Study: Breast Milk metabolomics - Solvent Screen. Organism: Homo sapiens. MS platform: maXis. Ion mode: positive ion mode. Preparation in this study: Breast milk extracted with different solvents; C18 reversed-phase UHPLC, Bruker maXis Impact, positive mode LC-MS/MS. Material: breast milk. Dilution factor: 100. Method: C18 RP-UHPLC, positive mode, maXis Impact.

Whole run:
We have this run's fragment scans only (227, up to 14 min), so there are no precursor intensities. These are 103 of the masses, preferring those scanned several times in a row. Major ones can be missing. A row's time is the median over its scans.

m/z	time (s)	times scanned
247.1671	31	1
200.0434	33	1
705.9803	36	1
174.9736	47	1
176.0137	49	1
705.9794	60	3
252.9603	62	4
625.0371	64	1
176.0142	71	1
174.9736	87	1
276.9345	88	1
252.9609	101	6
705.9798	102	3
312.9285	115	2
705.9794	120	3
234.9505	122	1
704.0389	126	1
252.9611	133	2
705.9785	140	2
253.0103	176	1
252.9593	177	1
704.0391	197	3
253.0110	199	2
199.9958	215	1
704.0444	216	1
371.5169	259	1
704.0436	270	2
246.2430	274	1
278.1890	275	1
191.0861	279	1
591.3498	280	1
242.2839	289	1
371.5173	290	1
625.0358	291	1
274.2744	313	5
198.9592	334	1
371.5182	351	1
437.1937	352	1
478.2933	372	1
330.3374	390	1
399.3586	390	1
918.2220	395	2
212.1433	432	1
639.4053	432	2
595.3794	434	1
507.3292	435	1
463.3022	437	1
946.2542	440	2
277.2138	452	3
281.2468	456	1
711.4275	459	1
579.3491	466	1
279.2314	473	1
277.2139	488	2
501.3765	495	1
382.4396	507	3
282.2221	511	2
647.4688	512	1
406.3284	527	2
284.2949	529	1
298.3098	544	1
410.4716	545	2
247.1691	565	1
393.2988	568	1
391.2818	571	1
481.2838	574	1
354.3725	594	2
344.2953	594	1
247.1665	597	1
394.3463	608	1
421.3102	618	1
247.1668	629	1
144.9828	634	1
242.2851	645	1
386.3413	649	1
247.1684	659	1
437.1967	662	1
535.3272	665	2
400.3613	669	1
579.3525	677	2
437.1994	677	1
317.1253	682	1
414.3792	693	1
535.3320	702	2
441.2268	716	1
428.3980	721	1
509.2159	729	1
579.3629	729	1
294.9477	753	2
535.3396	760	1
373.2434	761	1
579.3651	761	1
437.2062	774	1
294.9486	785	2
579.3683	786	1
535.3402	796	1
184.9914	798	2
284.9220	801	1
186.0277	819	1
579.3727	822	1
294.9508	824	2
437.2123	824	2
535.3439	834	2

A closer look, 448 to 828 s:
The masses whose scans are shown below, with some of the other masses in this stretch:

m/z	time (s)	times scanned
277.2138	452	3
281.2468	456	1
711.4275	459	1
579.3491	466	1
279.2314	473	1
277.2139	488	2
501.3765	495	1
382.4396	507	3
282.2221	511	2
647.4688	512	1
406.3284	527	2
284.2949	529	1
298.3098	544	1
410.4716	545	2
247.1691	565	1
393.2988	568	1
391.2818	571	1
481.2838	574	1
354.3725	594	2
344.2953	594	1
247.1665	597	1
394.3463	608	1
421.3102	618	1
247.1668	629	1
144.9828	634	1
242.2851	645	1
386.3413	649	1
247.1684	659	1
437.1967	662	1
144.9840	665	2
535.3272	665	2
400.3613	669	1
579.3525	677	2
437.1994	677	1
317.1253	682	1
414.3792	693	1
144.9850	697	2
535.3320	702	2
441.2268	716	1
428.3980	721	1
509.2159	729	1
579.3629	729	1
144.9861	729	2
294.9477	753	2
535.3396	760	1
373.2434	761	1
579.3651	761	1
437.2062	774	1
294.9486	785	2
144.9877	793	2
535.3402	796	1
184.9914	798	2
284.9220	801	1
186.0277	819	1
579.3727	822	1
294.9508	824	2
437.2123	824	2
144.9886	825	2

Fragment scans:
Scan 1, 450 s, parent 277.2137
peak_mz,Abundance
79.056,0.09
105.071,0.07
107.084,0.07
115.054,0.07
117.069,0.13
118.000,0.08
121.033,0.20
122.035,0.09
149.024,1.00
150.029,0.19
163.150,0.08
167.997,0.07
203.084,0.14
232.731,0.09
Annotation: Composition C18H29O2+; not identified further. A better scan would help confirm this. Much of the strong signal is not assigned to this ion.

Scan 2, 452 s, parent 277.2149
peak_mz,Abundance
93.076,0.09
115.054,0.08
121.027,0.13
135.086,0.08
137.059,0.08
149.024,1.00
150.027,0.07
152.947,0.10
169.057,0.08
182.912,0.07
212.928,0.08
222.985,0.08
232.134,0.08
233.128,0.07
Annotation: Composition C18H29O2+; not identified further. A better scan would help confirm this. Much of the strong signal is not assigned to this ion.

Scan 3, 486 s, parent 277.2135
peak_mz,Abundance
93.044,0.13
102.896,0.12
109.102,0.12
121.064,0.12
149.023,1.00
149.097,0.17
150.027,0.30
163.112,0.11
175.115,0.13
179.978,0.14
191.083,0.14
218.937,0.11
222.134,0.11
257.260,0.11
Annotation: Composition C16H30NaO2+; not identified further. This ion alone may not settle the call. Much of the strong signal is not assigned to this ion.

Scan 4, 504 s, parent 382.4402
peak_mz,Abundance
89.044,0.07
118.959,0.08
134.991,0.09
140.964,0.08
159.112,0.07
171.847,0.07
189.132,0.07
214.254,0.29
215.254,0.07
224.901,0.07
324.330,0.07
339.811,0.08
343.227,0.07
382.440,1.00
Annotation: Best ion formula, uncertain: C26H56N+.

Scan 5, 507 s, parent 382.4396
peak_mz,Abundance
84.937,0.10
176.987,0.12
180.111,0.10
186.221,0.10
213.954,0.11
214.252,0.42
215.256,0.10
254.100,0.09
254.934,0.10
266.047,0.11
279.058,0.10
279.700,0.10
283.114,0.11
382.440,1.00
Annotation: Best ion formula, uncertain: C26H56N+.

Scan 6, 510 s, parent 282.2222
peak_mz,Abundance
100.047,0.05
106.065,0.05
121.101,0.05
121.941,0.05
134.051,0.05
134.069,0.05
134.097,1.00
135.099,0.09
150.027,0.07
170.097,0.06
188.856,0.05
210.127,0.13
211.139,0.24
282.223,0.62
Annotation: [M+H]+ of C20H27N; best candidate, uncertain: DBDPA, CC(C)(C)c1ccc(Nc2ccc(C(C)(C)C)cc2)cc1. Estimated probability 0.56. Class: Benzene and substituted derivatives.
Annotated peaks: 106.065 C7H8N+; 121.101 C9H13+; 134.097 C9H12N+; 170.097 C12H12N+; 210.127 C15H16N+; 282.223 precursor
Possible structures for C20H27N [M+H]+ (probability): DBDPA, CC(C)(C)c1ccc(Nc2ccc(C(C)(C)C)cc2)cc1 56%; N-phenyl-4-(2,4,4-trimethylpentan-2-yl)aniline, CC(C)(C)CC(C)(C)c1ccc(Nc2ccccc2)cc1 9%; none of these 35%

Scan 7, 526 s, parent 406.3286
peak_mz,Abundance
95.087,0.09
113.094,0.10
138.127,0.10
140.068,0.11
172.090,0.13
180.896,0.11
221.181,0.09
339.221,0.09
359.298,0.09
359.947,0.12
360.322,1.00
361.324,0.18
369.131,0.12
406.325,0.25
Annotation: Best ion formula, uncertain: C25H44NO3+. A better scan would help confirm this. Estimated probability 0.70.
Annotated peaks: 138.127 C9H16N+; 360.322 C24H42NO+

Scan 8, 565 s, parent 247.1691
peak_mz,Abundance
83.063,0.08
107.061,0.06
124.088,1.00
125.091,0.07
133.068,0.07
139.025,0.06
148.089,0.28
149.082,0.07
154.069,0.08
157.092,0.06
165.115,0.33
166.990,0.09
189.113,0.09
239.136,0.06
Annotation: Composition C16H23O2+; not identified further. Estimated probability 0.92.

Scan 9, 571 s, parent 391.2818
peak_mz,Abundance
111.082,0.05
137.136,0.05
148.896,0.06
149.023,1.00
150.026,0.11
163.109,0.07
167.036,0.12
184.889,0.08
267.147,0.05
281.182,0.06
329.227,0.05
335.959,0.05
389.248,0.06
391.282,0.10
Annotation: Composition C24H39O4+; not identified further. Estimated probability 0.94. Class: Benzene and substituted derivatives.
Annotated peaks: 149.023 C8H5O3+; 391.282 precursor

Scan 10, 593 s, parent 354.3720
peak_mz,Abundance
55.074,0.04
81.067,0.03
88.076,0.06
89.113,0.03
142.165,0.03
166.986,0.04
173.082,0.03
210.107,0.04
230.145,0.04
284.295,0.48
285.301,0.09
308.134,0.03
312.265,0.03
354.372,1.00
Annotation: Ion C23H48NO+, likely [M+H]+ of C23H47NO; structure open. Estimated probability 0.91.
Annotated peaks: 88.076 C4H10NO+; 284.295 C18H38NO+; 354.372 precursor
Possible structures for C23H47NO [M+H]+ (probability): amylamine-C18:0, CCCCCCCCCCCCCCCCCC(=O)NCCCCC 10%; none of these 90%

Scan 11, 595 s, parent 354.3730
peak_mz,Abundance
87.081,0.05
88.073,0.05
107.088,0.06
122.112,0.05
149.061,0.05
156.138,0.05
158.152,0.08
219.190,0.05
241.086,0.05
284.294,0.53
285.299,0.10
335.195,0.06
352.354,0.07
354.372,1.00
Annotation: Ion C23H48NO+, likely [M+H]+ of C23H47NO; structure open. Estimated probability 0.80. Class: Fatty Acyls.
Annotated peaks: 87.081 C5H11O+; 156.138 C9H18NO+; 158.152 C9H20NO+; 284.294 C18H38NO+; 354.372 precursor
Possible structures for C23H47NO [M+H]+ (probability): amylamine-C18:0, CCCCCCCCCCCCCCCCCC(=O)NCCCCC 9%; N-(3-methylbutyl)octadecanamide, CCCCCCCCCCCCCCCCCC(=O)NCCC(C)C 8%; none of these 83%

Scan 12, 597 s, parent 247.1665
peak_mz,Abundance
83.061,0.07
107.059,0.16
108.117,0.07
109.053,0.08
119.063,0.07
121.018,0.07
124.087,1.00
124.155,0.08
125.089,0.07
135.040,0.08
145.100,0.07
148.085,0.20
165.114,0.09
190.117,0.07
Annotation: Composition C12H19N6+; not identified further. Estimated probability 0.94.
Annotated peaks: 83.061 C4H7N2+; 124.087 C6H10N3+; 148.085 C8H10N3+; 165.114 C8H13N4+

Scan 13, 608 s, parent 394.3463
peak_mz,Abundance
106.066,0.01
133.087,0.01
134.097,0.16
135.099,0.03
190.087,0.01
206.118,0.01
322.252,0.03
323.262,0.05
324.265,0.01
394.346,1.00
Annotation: [M+H]+ of C28H43N; best candidate, uncertain: DODPA, CC(C)(C)CC(C)(C)c1ccc(Nc2ccc(C(C)(C)CC(C)(C)C)cc2)cc1. Estimated probability 0.68. Class: Benzene and substituted derivatives.
Annotated peaks: 106.066 C7H8N+; 134.097 C9H12N+; 322.252 C23H32N+; 394.346 precursor
Possible structures for C28H43N [M+H]+ (probability): DODPA, CC(C)(C)CC(C)(C)c1ccc(Nc2ccc(C(C)(C)CC(C)(C)C)cc2)cc1 68%; CCCCCC(C)(C)c1ccc(Nc2ccc(C(C)(C)CCCCC)cc2)cc1 12%; CCC(C)(C)C(C)(C)c1ccc(Nc2ccc(C(C)(C)C(C)(C)CC)cc2)cc1 4%; none of these 16%

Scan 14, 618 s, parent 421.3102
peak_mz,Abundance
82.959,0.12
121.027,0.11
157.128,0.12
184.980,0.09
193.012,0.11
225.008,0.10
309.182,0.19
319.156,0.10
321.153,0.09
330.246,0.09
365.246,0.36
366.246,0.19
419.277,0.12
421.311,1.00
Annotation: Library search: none. No formula scored well. Mass differences fit C4H8 to 365.246, C3H9NO2 to 330.246.

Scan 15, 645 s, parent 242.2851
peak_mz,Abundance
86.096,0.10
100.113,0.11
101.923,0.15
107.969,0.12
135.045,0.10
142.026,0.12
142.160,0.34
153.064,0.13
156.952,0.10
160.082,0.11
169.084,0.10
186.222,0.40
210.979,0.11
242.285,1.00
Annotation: [M]+ of C16H36N; a weak lead is Tetrabutylammonium, CCCC[N+](CCCC)(CCCC)CCCC or something close to it.

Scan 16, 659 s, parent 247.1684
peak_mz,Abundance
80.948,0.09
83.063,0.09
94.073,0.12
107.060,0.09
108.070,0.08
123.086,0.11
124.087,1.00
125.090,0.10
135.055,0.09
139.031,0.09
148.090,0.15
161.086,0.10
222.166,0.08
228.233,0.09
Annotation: Best ion formula, uncertain: C16H23O2+. Estimated probability 0.59.

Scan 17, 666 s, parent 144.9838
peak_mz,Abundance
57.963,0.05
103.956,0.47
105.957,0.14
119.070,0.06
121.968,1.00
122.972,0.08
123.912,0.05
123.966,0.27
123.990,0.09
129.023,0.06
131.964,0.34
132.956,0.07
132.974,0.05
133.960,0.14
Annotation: Likely inorganic or metal-containing ion. Estimated probability 0.80.

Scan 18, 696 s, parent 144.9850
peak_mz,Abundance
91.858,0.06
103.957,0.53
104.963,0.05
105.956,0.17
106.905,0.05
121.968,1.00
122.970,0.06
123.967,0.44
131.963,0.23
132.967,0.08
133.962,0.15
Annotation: Likely inorganic or metal-containing ion. Estimated probability 0.80.

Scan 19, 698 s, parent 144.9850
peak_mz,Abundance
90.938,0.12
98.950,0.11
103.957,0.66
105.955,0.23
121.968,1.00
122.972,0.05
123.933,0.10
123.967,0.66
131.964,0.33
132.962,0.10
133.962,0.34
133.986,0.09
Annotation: Likely inorganic or metal-containing ion. Estimated probability 0.80.

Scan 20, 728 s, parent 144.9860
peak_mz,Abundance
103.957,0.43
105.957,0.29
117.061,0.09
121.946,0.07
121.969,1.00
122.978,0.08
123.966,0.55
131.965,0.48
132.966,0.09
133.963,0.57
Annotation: Likely inorganic or metal-containing ion. Estimated probability 0.80.

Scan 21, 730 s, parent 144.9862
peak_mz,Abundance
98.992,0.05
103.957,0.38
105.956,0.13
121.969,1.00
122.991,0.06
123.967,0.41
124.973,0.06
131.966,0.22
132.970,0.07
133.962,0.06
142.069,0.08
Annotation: Likely inorganic or metal-containing ion. Estimated probability 0.80.

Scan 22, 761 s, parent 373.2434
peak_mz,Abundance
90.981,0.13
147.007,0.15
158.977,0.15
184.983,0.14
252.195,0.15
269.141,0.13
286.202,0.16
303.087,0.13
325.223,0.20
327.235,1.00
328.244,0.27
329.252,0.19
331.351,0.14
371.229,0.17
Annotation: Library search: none. Tentative formulas, best first: C17H33N4O5+, score 0.10. Mass differences fit CO2 to 329.252, CH2O2 to 327.235.

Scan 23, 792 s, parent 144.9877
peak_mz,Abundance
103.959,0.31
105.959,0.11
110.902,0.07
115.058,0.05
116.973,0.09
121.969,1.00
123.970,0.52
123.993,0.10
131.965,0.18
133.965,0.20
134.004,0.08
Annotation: Likely inorganic or metal-containing ion. Estimated probability 0.80.

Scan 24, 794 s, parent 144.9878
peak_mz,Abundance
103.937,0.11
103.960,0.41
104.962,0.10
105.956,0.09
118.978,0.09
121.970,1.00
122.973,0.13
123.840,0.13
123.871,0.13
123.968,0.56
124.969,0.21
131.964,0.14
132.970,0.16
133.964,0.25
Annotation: Likely inorganic or metal-containing ion. Estimated probability 0.80.

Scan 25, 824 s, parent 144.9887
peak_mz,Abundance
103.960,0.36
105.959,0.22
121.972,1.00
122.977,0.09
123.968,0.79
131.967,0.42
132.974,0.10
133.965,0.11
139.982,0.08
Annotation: Likely inorganic or metal-containing ion. Estimated probability 0.80.

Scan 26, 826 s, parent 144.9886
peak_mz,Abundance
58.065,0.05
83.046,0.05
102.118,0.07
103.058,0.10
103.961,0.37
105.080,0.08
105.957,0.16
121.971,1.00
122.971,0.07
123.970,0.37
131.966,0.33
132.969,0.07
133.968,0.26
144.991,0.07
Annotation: Likely inorganic or metal-containing ion. Estimated probability 0.80.

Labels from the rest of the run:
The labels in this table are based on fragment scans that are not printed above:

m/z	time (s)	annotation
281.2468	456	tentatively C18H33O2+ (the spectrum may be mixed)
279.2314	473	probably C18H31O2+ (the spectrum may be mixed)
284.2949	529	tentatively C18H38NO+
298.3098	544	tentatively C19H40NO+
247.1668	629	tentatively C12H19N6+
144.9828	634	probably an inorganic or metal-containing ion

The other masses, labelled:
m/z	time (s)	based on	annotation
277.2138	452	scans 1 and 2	probably C18H29O2+ (the spectrum may be mixed)
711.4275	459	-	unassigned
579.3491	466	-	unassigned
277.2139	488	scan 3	probably C16H30NaO2+ (the spectrum may be mixed)
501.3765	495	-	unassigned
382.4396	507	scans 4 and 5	tentatively C26H56N+
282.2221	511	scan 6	tentatively DBDPA, C20H27N [M+H]+, usually a lab contaminant
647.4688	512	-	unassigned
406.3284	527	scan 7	tentatively C25H44NO3+
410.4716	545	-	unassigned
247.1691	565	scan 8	C16H23O2+
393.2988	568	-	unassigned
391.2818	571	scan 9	C24H39O4+
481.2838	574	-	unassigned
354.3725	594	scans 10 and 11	probably C23H47NO [M+H]+
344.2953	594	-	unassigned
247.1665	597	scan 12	C12H19N6+
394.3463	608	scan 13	tentatively DODPA, C28H43N [M+H]+, usually a lab contaminant
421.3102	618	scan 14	unassigned
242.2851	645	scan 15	tentatively Tetrabutylammonium or an isomer, C16H36N [M]+, usually a lab contaminant
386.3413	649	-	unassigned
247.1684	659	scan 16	tentatively C16H23O2+
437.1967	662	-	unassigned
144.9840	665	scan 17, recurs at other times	probably an inorganic or metal-containing ion (perhaps background, or a peak's tail)
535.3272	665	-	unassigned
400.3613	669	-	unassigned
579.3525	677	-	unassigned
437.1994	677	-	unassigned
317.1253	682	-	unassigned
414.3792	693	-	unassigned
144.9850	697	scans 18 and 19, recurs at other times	probably an inorganic or metal-containing ion (perhaps background, or a peak's tail)
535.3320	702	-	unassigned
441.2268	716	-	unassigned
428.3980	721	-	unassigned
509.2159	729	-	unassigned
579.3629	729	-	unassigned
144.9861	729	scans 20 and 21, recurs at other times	probably an inorganic or metal-containing ion (perhaps background, or a peak's tail)
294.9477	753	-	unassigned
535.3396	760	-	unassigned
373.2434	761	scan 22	unassigned
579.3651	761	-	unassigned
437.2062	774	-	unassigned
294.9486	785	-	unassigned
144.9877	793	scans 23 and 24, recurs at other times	probably an inorganic or metal-containing ion (perhaps background, or a peak's tail)
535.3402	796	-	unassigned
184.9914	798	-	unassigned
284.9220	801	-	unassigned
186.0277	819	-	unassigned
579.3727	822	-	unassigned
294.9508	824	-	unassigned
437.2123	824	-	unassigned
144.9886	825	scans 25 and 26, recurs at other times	probably an inorganic or metal-containing ion (perhaps background, or a peak's tail)